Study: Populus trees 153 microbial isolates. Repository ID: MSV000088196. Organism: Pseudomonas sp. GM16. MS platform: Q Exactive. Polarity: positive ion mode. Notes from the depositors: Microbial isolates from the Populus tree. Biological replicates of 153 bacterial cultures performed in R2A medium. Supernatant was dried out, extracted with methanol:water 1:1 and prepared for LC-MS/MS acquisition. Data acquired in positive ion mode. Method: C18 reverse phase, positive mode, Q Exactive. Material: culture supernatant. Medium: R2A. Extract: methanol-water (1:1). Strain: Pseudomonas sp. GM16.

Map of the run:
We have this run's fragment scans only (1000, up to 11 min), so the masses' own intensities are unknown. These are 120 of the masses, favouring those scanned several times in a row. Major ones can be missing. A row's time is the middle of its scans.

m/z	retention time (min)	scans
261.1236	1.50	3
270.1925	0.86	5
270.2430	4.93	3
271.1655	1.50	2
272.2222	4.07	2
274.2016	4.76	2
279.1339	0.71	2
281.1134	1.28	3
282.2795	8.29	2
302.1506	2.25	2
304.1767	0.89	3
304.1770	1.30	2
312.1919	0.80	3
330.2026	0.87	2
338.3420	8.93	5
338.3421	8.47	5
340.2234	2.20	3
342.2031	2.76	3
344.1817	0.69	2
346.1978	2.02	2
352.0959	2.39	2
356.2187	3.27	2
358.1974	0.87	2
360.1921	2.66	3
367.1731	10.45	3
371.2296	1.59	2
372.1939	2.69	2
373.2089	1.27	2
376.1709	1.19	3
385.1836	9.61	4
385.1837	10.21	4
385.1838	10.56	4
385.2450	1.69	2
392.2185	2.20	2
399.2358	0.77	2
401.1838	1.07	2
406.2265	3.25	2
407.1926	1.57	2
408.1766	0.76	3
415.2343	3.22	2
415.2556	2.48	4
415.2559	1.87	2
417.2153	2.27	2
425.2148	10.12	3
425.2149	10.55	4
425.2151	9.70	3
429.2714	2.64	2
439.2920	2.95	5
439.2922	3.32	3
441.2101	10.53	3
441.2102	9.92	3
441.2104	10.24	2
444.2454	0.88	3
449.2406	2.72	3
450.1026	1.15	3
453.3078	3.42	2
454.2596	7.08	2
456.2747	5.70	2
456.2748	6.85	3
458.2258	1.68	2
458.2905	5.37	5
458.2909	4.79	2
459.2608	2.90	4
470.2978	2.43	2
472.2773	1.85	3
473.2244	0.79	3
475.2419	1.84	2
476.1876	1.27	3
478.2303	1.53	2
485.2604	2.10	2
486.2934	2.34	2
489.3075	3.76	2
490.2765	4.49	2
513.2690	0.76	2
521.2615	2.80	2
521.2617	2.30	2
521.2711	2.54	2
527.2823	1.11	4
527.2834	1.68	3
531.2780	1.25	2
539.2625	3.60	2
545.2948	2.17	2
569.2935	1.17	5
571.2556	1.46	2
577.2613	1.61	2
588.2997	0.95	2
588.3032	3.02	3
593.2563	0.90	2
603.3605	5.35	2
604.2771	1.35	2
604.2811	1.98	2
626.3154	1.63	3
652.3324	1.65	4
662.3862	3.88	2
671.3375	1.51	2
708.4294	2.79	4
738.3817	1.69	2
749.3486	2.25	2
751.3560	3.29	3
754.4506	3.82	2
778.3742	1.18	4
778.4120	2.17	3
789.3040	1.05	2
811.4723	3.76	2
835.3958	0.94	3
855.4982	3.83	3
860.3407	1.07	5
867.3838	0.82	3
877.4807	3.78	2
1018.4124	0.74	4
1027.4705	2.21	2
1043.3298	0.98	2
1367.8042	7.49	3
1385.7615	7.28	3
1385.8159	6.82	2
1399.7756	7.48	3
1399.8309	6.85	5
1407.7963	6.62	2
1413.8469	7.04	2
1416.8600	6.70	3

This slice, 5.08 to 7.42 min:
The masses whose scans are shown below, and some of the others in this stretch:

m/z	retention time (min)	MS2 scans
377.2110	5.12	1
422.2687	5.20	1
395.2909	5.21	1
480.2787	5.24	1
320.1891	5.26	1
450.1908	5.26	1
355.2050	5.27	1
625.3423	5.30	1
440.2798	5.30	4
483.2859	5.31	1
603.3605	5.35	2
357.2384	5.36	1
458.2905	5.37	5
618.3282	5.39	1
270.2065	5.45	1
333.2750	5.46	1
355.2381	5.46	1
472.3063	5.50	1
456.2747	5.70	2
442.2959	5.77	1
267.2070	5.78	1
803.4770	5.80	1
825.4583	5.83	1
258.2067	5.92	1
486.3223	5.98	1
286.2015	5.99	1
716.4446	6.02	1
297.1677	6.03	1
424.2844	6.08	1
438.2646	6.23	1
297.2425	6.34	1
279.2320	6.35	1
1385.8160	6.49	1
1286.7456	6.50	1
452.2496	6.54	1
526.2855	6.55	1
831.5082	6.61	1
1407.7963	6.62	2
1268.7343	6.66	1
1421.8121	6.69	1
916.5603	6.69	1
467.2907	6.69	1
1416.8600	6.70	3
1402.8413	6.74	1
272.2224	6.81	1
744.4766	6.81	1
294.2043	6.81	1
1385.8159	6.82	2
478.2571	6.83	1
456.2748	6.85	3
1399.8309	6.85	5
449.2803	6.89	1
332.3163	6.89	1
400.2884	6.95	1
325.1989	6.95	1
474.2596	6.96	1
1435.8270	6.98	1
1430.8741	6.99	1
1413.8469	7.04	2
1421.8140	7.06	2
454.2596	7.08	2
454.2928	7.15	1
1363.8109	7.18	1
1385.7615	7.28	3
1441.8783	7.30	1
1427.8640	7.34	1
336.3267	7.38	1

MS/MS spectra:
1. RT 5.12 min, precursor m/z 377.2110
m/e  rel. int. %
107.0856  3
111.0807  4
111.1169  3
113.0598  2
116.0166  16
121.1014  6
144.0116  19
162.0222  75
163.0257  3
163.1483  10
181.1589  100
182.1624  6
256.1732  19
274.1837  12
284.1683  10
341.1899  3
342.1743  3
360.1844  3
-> C17H33N2O5S+; most likely C17H32N2O5S as [M+H]+. No structure assigned. Confidence 0.94.
Possible structures for C17H32N2O5S [M+H]+ (probability):
- CCCCCCCCCC(O)CC(=O)NC(CS)C(=O)NCC(=O)O (in silico): 0.10
- not listed: 0.90
Assigned peaks:
- 111.0807: C7H11O+
- 116.0166: C4H6NOS+
- 121.1014: C9H13+
- 144.0116: C5H6NO2S+
- 162.0222: C5H8NO3S+
- 163.1483: C12H19+
- 181.1589: C12H21O+
- 256.1732: C14H26NOS+
- 274.1837: C14H28NO2S+
- 284.1683: C15H26NO2S+ (loss of C2H7NO3)

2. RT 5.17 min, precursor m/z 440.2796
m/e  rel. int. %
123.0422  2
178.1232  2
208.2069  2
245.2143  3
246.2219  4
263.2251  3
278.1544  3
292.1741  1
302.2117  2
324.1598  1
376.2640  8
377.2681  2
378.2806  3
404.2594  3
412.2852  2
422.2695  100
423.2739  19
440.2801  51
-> The ion is C27H38NO4+. Confidence 1.00. Class: Carboxylic acids and derivatives.
Assigned peaks:
- 376.2640: C26H34NO+ (loss of CH2O2 + H2O)
- 422.2695: C27H36NO3+ (loss of H2O)
- 440.2801: precursor

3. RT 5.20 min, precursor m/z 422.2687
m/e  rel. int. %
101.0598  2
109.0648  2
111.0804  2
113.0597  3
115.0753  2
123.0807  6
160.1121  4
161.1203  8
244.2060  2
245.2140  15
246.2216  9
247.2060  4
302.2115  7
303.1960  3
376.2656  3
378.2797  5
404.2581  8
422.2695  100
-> The ion is C27H36NO3+. Confidence 0.98.
Assigned peaks:
- 101.0598: C5H9O2+
- 109.0648: C7H9O+
- 111.0804: C7H11O+
- 113.0597: C6H9O2+
- 115.0753: C6H11O2+
- 123.0807: C8H11O+
- 160.1121: C11H14N+
- 161.1203: C11H15N+•
- 244.2060: C17H26N+
- 245.2140: C17H27N+•
- 246.2216: C17H28N+
- 247.2060: C17H27O+
- 302.2115: C19H28NO2+
- 303.1960: C19H27O3+
- 378.2797: C26H36NO+ (loss of CO2)
- 404.2581: C27H34NO2+ (loss of H2O)
- 422.2695: precursor

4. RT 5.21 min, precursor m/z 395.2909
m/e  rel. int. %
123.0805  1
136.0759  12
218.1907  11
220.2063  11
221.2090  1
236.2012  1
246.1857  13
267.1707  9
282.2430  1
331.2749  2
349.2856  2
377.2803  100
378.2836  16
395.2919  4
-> The ion is C22H39N2O4+. Confidence 1.00. Class: Carboxylic acids and derivatives.
Assigned peaks:
- 136.0759: C8H10NO+
- 218.1907: C15H24N+
- 220.2063: C15H26N+
- 246.1857: C16H24NO+
- 267.1707: C14H23N2O3+
- 377.2803: C22H37N2O3+ (loss of H2O)
- 395.2919: precursor

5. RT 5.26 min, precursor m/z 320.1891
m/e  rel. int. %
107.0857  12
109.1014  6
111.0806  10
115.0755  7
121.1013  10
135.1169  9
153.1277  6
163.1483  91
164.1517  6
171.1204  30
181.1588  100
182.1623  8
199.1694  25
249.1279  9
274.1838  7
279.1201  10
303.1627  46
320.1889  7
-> The ion is C15H30NO4S+. Confidence 0.99.
Assigned peaks:
- 107.0857: C8H11+
- 109.1014: C8H13+
- 111.0806: C7H11O+
- 115.0755: C6H11O2+
- 121.1013: C9H13+
- 135.1169: C10H15+
- 153.1277: C10H17O+
- 163.1483: C12H19+
- 171.1204: C10H19S+
- 181.1588: C12H21O+
- 199.1694: C12H23O2+
- 274.1838: C14H28NO2S+ (loss of CH2O2)
- 303.1627: C15H27O4S+ (loss of NH3)
- 320.1889: precursor

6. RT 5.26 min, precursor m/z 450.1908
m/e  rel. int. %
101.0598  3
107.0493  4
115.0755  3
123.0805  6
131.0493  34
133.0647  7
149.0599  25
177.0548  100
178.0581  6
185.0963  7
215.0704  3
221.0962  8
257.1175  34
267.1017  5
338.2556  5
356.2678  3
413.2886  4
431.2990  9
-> C26H28NO6+; most likely C26H24O6 as [M+NH4]+. No structure assigned. Confidence 0.96.
Assigned peaks:
- 107.0493: C7H7O+
- 123.0805: C8H11O+
- 131.0493: C9H7O+
- 133.0647: C9H9O+
- 149.0599: C9H9O2+
- 177.0548: C10H9O3+
- 185.0963: C13H13O+
- 221.0962: C16H13O+
- 257.1175: C16H17O3+
- 267.1017: C17H15O3+

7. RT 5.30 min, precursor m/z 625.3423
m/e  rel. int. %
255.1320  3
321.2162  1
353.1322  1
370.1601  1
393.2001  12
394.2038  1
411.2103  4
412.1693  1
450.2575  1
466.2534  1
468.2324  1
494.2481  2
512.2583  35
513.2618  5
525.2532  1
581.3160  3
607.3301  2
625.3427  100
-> C28H50N4NaO10+; most likely C28H50N4O10 as [M+Na]+. No structure assigned. This ion alone may not settle the call. Confidence 0.92.
Assigned peaks:
- 255.1320: C10H20N2NaO4+
- 321.2162: C16H30N2NaO3+
- 393.2001: C18H30N2NaO6+
- 494.2481: C22H37N3NaO8+
- 512.2583: C22H39N3NaO9+
- 581.3160: C26H46N4NaO9+ (loss of C2H4O)
- 607.3301: C28H48N4NaO9+ (loss of H2O)
- 625.3427: precursor

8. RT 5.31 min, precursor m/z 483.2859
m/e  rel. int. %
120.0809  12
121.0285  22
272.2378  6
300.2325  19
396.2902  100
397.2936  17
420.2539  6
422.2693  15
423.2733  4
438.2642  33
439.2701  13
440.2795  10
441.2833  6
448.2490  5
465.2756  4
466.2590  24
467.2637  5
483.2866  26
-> Ion formula probably C28H39N2O5+. Confidence 0.79.
Assigned peaks:
- 120.0809: C8H10N+
- 121.0285: C7H5O2+
- 272.2378: C19H30N+
- 300.2325: C20H30NO+
- 396.2902: C26H38NO2+ (loss of C2HNO3)
- 420.2539: C27H34NO3+ (loss of CH5NO2)
- 422.2693: C27H36NO3+ (loss of CH3NO2)
- 438.2642: C27H36NO4+ (loss of CH3NO)
- 440.2795: C27H38NO4+ (loss of HNCO)
- 448.2490: C28H34NO4+ (loss of H2O + NH3)
- 465.2756: C28H37N2O4+ (loss of H2O)
- 466.2590: C28H36NO5+ (loss of NH3)
- 483.2866: precursor

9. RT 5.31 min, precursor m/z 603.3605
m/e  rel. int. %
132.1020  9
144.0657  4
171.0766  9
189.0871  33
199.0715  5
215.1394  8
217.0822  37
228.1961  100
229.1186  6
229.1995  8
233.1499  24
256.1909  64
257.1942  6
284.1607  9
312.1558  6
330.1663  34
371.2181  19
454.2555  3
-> Appears at about the same time as scan 7, and together they fit one molecule, C28H50N4O10, as [M+Na]+ there and [M+H]+ here. That would make the ion C28H51N4O10+.
Assigned peaks:
- 132.1020: C6H14NO2+
- 144.0657: C6H10NO3+
- 171.0766: C7H11N2O3+
- 189.0871: C7H13N2O4+
- 199.0715: C8H11N2O4+
- 215.1394: C10H19N2O3+
- 217.0822: C8H13N2O5+
- 228.1961: C13H26NO2+
- 229.1186: C10H17N2O4+
- 233.1499: C10H21N2O4+
- 256.1909: C14H26NO3+
- 284.1607: C13H22N3O4+
- 312.1558: C14H22N3O5+
- 330.1663: C14H24N3O6+
- 371.2181: C18H31N2O6+

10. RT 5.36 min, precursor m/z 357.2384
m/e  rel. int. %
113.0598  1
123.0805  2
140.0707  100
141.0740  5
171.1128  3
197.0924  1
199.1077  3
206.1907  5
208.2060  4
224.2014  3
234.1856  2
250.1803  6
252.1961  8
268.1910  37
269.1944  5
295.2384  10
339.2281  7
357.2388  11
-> C18H33N2O5+; most likely C18H32N2O5 as [M+H]+. No structure assigned. Confidence 0.74. Class: Carboxylic acids and derivatives.
Assigned peaks:
- 140.0707: C7H10NO2+
- 206.1907: C14H24N+
- 250.1803: C15H24NO2+
- 252.1961: C15H26NO2+
- 268.1910: C15H26NO3+ (loss of C3H7NO2)
- 295.2384: C17H31N2O2+ (loss of CH2O3)
- 339.2281: C18H31N2O4+ (loss of H2O)
- 357.2388: precursor

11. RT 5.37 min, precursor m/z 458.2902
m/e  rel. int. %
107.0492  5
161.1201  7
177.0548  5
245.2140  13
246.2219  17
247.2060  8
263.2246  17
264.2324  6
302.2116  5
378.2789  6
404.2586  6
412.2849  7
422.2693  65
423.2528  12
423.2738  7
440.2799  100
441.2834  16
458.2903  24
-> The ion is C27H40NO5+. Confidence 1.00.
Assigned peaks:
- 107.0492: C7H7O+
- 177.0548: C10H9O3+
- 245.2140: C17H27N+•
- 246.2219: C17H28N+
- 247.2060: C17H27O+
- 263.2246: C17H29NO+•
- 264.2324: C17H30NO+
- 302.2116: C19H28NO2+
- 378.2789: C26H36NO+ (loss of CH4O4)
- 404.2586: C27H34NO2+ (loss of 3 H2O)
- 412.2849: C26H38NO3+ (loss of CH2O2)
- 422.2693: C27H36NO3+ (loss of 2 H2O)
- 423.2528: C27H35O4+ (loss of H2O + NH3)
- 440.2799: C27H38NO4+ (loss of H2O)
- 458.2903: precursor

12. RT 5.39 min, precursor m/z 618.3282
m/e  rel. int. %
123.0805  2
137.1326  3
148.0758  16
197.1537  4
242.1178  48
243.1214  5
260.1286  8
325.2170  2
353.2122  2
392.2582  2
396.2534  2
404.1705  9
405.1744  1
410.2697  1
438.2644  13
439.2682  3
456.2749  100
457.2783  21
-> The ion is C33H48NO10+. Confidence 0.93.
Assigned peaks:
- 148.0758: C9H10NO+
- 242.1178: C15H16NO2+
- 260.1286: C15H18NO3+
- 404.1705: C21H26NO7+
- 438.2644: C27H36NO4+
- 456.2749: C27H38NO5+

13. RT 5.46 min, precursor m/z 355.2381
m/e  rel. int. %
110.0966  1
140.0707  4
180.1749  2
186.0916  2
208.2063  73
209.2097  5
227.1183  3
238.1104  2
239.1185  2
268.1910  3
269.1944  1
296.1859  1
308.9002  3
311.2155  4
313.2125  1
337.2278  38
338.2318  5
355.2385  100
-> The ion is C22H31N2O2+. Confidence 0.95.
Assigned peaks:
- 140.0707: C7H10NO2+
- 208.2063: C14H26N+
- 337.2278: C22H29N2O+ (loss of H2O)
- 355.2385: precursor

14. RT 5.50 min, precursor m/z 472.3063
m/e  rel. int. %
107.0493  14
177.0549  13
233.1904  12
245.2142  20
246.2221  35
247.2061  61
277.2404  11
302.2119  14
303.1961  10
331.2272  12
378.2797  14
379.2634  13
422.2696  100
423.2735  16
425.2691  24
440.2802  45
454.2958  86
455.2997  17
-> The ion is C28H42NO5+. Confidence 0.92.
Assigned peaks:
- 107.0493: C7H7O+
- 177.0549: C10H9O3+
- 233.1904: C16H25O+
- 245.2142: C17H27N+•
- 246.2221: C17H28N+
- 247.2061: C17H27O+
- 277.2404: C18H31NO+•
- 302.2119: C19H28NO2+
- 303.1961: C19H27O3+
- 331.2272: C21H31O3+
- 378.2797: C26H36NO+ (loss of C2H6O4)
- 379.2634: C26H35O2+ (loss of C2H7NO3)
- 422.2696: C27H36NO3+
- 425.2691: C27H37O4+ (loss of CH5NO)
- 440.2802: C27H38NO4+ (loss of CH4O)
- 454.2958: C28H40NO4+ (loss of H2O)

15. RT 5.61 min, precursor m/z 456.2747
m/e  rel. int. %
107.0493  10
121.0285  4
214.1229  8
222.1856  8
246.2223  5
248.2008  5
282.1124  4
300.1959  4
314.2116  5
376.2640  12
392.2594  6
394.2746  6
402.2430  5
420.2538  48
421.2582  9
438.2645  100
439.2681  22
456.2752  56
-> The ion is C27H38NO5+. Confidence 1.00.
Assigned peaks:
- 107.0493: C7H7O+
- 121.0285: C7H5O2+
- 214.1229: C14H16NO+
- 222.1856: C14H24NO+
- 246.2223: C17H28N+
- 248.2008: C16H26NO+
- 314.2116: C20H28NO2+
- 376.2640: C26H34NO+ (loss of CH4O4)
- 392.2594: C26H34NO2+ (loss of CH2O2 + H2O)
- 394.2746: C26H36NO2+ (loss of CH2O3)
- 402.2430: C27H32NO2+ (loss of 3 H2O)
- 420.2538: C27H34NO3+ (loss of 2 H2O)
- 438.2645: C27H36NO4+ (loss of H2O)
- 456.2752: precursor

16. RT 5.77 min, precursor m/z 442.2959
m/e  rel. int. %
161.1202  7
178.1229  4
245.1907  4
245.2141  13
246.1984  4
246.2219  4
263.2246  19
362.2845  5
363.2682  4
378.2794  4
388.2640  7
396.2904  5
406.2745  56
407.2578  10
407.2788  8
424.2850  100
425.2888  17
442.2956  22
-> C27H40NO4+; most likely C27H39NO4 as [M+H]+. No structure assigned. Confidence 0.86.
Assigned peaks:
- 178.1229: C11H16NO+
- 245.1907: C17H25O+
- 245.2141: C17H27N+•
- 263.2246: C17H29NO+•
- 362.2845: C26H36N+ (loss of CH4O4)
- 363.2682: C26H35O+ (loss of CH5NO3)
- 388.2640: C27H34NO+ (loss of 3 H2O)
- 396.2904: C26H38NO2+ (loss of CH2O2)
- 406.2745: C27H36NO2+ (loss of 2 H2O)
- 407.2578: C27H35O3+ (loss of H2O + NH3)
- 424.2850: C27H38NO3+ (loss of H2O)
- 442.2956: precursor

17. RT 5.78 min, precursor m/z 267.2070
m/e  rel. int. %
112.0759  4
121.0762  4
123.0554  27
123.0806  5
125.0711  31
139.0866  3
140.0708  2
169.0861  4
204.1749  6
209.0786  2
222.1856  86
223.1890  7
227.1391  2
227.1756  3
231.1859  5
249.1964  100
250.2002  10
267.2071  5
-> C15H27N2O2+; most likely C15H26N2O2 as [M+H]+. No structure assigned. Confidence 0.82.
Assigned peaks:
- 123.0554: C6H7N2O+
- 123.0806: C8H11O+
- 125.0711: C6H9N2O+
- 204.1749: C14H22N+ (loss of CH5NO2)
- 222.1856: C14H24NO+ (loss of CH3NO)
- 231.1859: C15H23N2+ (loss of 2 H2O)
- 249.1964: C15H25N2O+ (loss of H2O)
- 267.2071: precursor

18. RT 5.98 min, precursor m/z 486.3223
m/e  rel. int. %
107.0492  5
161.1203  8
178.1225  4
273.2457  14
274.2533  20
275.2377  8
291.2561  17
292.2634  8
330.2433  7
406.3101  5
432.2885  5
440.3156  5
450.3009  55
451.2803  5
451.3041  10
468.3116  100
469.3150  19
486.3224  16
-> The ion is C29H44NO5+. Confidence 0.97.
Assigned peaks:
- 107.0492: C7H7O+
- 273.2457: C19H31N+•
- 274.2533: C19H32N+
- 275.2377: C19H31O+
- 291.2561: C19H33NO+•
- 292.2634: C19H34NO+
- 330.2433: C21H32NO2+
- 406.3101: C28H40NO+ (loss of CH4O4)
- 432.2885: C29H38NO2+ (loss of 3 H2O)
- 440.3156: C28H42NO3+ (loss of CH2O2)
- 450.3009: C29H40NO3+ (loss of 2 H2O)
- 468.3116: C29H42NO4+ (loss of H2O)
- 486.3224: precursor

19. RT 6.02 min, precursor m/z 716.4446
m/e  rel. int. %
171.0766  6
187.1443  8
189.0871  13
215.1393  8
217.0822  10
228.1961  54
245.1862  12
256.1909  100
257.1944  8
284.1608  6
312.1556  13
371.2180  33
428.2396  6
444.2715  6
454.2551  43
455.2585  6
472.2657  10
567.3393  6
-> C34H62N5O11+; most likely C34H61N5O11 as [M+H]+. No structure assigned. Confidence 0.90.
Assigned peaks:
- 171.0766: C7H11N2O3+
- 187.1443: C9H19N2O2+
- 189.0871: C7H13N2O4+
- 215.1393: C10H19N2O3+
- 217.0822: C8H13N2O5+
- 228.1961: C13H26NO2+
- 245.1862: C12H25N2O3+
- 256.1909: C14H26NO3+
- 284.1608: C13H22N3O4+
- 312.1556: C14H22N3O5+
- 371.2180: C18H31N2O6+
- 428.2396: C20H34N3O7+
- 444.2715: C21H38N3O7+
- 454.2551: C22H36N3O7+
- 472.2657: C22H38N3O8+
- 567.3393: C28H47N4O8+

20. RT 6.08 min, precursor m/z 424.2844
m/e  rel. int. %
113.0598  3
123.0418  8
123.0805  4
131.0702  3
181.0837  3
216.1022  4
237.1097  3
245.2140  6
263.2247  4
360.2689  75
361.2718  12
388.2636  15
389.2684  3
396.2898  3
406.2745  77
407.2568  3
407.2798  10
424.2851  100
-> C27H38NO3+; most likely C27H37NO3 as [M+H]+. No structure assigned. Confidence 0.85.
Assigned peaks:
- 123.0805: C8H11O+
- 131.0702: C6H11O3+
- 216.1022: C13H14NO2+
- 360.2689: C26H34N+ (loss of CH2O2 + H2O)
- 388.2636: C27H34NO+ (loss of 2 H2O)
- 406.2745: C27H36NO2+ (loss of H2O)
- 424.2851: precursor

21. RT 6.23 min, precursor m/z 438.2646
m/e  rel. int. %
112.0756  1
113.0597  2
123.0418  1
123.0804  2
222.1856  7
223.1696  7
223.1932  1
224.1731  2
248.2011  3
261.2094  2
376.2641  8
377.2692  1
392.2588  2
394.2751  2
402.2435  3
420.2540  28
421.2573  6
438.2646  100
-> The ion is C27H36NO4+. Confidence 1.00.
Assigned peaks:
- 112.0756: C6H10NO+
- 113.0597: C6H9O2+
- 123.0804: C8H11O+
- 222.1856: C14H24NO+
- 223.1696: C14H23O2+
- 248.2011: C16H26NO+
- 376.2641: C26H34NO+ (loss of CH2O3)
- 392.2588: C26H34NO2+ (loss of CH2O2)
- 394.2751: C26H36NO2+ (loss of CO2)
- 402.2435: C27H32NO2+ (loss of 2 H2O)
- 420.2540: C27H34NO3+ (loss of H2O)
- 438.2646: precursor

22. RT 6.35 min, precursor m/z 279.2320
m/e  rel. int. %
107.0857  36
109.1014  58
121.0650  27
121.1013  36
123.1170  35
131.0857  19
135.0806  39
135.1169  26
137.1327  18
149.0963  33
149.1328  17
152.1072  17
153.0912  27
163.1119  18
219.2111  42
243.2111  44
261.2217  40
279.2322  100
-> The ion is C18H31O2+. Confidence 1.00.
Assigned peaks:
- 107.0857: C8H11+
- 109.1014: C8H13+
- 121.0650: C8H9O+
- 121.1013: C9H13+
- 123.1170: C9H15+
- 131.0857: C10H11+
- 135.0806: C9H11O+
- 135.1169: C10H15+
- 137.1327: C10H17+
- 149.0963: C10H13O+
- 149.1328: C11H17+
- 153.0912: C9H13O2+
- 163.1119: C11H15O+
- 219.2111: C16H27+ (loss of C2H4O2)
- 243.2111: C18H27+ (loss of 2 H2O)
- 261.2217: C18H29O+ (loss of H2O)
- 279.2322: precursor

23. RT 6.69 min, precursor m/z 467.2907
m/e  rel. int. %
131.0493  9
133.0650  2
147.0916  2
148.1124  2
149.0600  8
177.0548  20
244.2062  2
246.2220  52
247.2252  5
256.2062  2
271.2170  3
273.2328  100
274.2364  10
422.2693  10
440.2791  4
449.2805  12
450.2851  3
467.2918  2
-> Ion formula probably C28H39N2O4+. Confidence 0.56.
Assigned peaks:
- 131.0493: C9H7O+
- 149.0600: C9H9O2+
- 177.0548: C10H9O3+
- 246.2220: C17H28N+
- 273.2328: C18H29N2+
- 422.2693: C27H36NO3+ (loss of CH3NO)
- 440.2791: C27H38NO4+ (loss of HCN)
- 449.2805: C28H37N2O3+ (loss of H2O)
- 467.2918: precursor

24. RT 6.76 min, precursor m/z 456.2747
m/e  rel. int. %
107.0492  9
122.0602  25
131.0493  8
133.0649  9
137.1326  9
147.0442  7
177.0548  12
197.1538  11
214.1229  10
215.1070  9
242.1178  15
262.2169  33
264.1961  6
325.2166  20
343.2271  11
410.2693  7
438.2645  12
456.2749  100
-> The ion is C27H38NO5+. Confidence 0.99.
Assigned peaks:
- 107.0492: C7H7O+
- 122.0602: C7H8NO+
- 131.0493: C9H7O+
- 133.0649: C9H9O+
- 137.1326: C10H17+
- 147.0442: C9H7O2+
- 177.0548: C10H9O3+
- 197.1538: C12H21O2+
- 214.1229: C14H16NO+
- 215.1070: C14H15O2+
- 242.1178: C15H16NO2+
- 262.2169: C17H28NO+
- 264.1961: C16H26NO2+
- 325.2166: C22H29O2+
- 343.2271: C22H31O3+
- 410.2693: C26H36NO3+ (loss of CH2O2)
- 438.2645: C27H36NO4+ (loss of H2O)
- 456.2749: precursor

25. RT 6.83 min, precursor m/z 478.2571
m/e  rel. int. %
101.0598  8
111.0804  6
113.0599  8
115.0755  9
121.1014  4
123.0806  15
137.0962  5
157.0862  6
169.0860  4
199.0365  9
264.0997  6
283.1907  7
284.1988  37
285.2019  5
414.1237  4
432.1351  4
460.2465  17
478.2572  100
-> The ion is C27H37NNaO5+. This ion alone may not settle the call. Confidence 0.98.
Assigned peaks:
- 101.0598: C5H9O2+
- 111.0804: C7H11O+
- 113.0599: C6H9O2+
- 115.0755: C6H11O2+
- 121.1014: C9H13+
- 123.0806: C8H11O+
- 137.0962: C9H13O+
- 157.0862: C8H13O3+
- 169.0860: C9H13O3+
- 199.0365: C10H8NaO3+
- 264.0997: C15H15NNaO2+
- 283.1907: C16H27O4+
- 284.1988: C17H27NNaO+
- 460.2465: C27H35NNaO4+ (loss of H2O)
- 478.2572: precursor

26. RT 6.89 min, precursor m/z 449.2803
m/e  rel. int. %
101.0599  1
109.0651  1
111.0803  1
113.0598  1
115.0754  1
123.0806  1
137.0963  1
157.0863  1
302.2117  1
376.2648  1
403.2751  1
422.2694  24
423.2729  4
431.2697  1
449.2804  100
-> Ion formula probably C28H37N2O3+. Confidence 0.71.
Assigned peaks:
- 113.0598: C6H9O2+
- 123.0806: C8H11O+
- 403.2751: C27H35N2O+ (loss of CH2O2)
- 422.2694: C27H36NO3+ (loss of HCN)
- 431.2697: C28H35N2O2+ (loss of H2O)
- 449.2804: precursor

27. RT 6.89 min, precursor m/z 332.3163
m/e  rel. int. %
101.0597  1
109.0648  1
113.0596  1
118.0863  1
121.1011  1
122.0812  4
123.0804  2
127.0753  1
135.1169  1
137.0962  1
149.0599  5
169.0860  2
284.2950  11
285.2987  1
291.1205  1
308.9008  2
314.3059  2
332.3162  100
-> Ion formula probably C19H42NO3+. Confidence 0.85.
Assigned peaks:
- 101.0597: C5H9O2+
- 109.0648: C7H9O+
- 113.0596: C6H9O2+
- 118.0863: C5H12NO2+
- 121.1011: C9H13+
- 122.0812: C4H12NO3+
- 123.0804: C8H11O+
- 127.0753: C7H11O2+
- 135.1169: C10H15+
- 137.0962: C9H13O+
- 284.2950: C18H38NO+ (loss of CH4O2)
- 314.3059: C19H40NO2+ (loss of H2O)
- 332.3162: precursor

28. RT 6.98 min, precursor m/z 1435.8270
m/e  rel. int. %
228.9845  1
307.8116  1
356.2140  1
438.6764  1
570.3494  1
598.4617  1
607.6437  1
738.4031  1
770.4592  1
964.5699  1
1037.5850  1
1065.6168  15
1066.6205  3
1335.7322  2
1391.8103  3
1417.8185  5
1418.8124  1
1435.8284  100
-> Precursor loses H2O to 1417.8185. No formula scored well. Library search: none.

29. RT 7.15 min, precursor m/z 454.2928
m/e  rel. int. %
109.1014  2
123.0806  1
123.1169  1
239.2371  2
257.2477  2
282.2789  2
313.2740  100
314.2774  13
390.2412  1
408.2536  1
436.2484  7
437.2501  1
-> LPE 16:0, C21H44NO7P, [M+H]+; lysophosphatidylethanolamine by its class-specific fragments. Branching and the place of the chain on the backbone are not determined.
Assigned peaks:
- 313.2740: C19H37O3+

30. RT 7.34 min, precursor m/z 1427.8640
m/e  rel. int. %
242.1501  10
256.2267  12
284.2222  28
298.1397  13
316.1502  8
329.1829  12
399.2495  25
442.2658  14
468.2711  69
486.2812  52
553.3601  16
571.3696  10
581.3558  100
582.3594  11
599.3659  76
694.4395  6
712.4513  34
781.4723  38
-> No formula scored well. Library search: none.

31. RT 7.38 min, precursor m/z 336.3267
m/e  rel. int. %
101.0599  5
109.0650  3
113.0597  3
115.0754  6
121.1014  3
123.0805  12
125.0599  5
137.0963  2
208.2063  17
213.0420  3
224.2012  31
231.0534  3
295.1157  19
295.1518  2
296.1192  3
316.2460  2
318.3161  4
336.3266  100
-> C22H42NO+; most likely C22H41NO as [M+H]+. No structure assigned. Confidence 0.91.
Assigned peaks:
- 109.0650: C7H9O+
- 121.1014: C9H13+
- 123.0805: C8H11O+
- 137.0963: C9H13O+
- 208.2063: C14H26N+
- 224.2012: C14H26NO+
- 318.3161: C22H40N+ (loss of H2O)
- 336.3266: precursor

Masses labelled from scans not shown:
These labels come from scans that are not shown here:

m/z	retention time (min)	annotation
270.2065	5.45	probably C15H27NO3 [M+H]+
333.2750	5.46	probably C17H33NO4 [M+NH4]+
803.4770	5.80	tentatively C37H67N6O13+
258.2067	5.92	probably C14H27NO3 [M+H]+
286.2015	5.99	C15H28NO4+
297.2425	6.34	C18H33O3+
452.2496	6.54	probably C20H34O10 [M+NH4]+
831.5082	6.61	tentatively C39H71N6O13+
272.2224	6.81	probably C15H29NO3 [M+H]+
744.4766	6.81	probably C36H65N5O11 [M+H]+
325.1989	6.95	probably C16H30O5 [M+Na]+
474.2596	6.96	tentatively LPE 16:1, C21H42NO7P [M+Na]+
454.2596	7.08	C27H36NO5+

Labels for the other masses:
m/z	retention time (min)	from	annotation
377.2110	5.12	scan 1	probably C17H32N2O5S [M+H]+
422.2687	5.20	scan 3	C27H36NO3+
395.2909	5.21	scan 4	C22H39N2O4+
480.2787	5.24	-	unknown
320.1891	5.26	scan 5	C15H30NO4S+
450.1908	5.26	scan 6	probably C26H24O6 [M+NH4]+
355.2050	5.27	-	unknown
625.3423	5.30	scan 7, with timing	probably [M+Na]+ of the molecule that gives 603.3605 (C28H50N4O10)
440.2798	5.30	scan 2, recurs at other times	C27H38NO4+ (perhaps background, or a peak's tail)
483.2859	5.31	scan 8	tentatively C28H39N2O5+
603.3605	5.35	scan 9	probably C28H50N4O10 [M+H]+
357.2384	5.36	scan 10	probably C18H32N2O5 [M+H]+
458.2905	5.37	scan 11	C27H40NO5+
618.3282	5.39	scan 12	C33H48NO10+
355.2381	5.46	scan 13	C22H31N2O2+
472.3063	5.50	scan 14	C28H42NO5+
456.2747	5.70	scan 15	C27H38NO5+
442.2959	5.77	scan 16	probably C27H39NO4 [M+H]+
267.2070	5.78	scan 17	probably C15H26N2O2 [M+H]+
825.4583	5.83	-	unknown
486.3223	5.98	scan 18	C29H44NO5+
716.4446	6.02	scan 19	probably C34H61N5O11 [M+H]+
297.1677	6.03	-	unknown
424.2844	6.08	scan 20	probably C27H37NO3 [M+H]+
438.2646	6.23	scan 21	C27H36NO4+
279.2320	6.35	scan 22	C18H31O2+
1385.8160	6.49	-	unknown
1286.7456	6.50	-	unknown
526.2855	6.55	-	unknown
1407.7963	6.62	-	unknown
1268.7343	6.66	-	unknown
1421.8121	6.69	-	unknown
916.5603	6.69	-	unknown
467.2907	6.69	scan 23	tentatively C28H39N2O4+
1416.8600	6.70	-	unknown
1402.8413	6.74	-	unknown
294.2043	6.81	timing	probably [M+Na]+ of the molecule that gives 272.2224 (C15H29NO3)
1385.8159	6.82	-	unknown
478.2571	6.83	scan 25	probably C27H37NNaO5+
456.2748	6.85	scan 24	C27H38NO5+
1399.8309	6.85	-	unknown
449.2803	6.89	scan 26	tentatively C28H37N2O3+
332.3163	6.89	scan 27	tentatively C19H42NO3+
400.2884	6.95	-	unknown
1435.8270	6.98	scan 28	unknown
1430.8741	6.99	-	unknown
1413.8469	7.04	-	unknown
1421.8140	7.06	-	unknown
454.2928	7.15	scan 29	LPE 16:0, C21H44NO7P [M+H]+
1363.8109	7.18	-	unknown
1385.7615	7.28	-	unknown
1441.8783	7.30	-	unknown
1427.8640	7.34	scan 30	unknown
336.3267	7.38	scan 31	probably C22H41NO [M+H]+

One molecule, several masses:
- At 5.35 min, 2 masses probably come from one molecule, C28H50N4O10: 603.3605 [M+H]+ and 625.3423 [M+Na]+.
- At 6.81 min, 2 masses probably come from one molecule, C15H29NO3: 272.2224 [M+H]+ and 294.2043 [M+Na]+.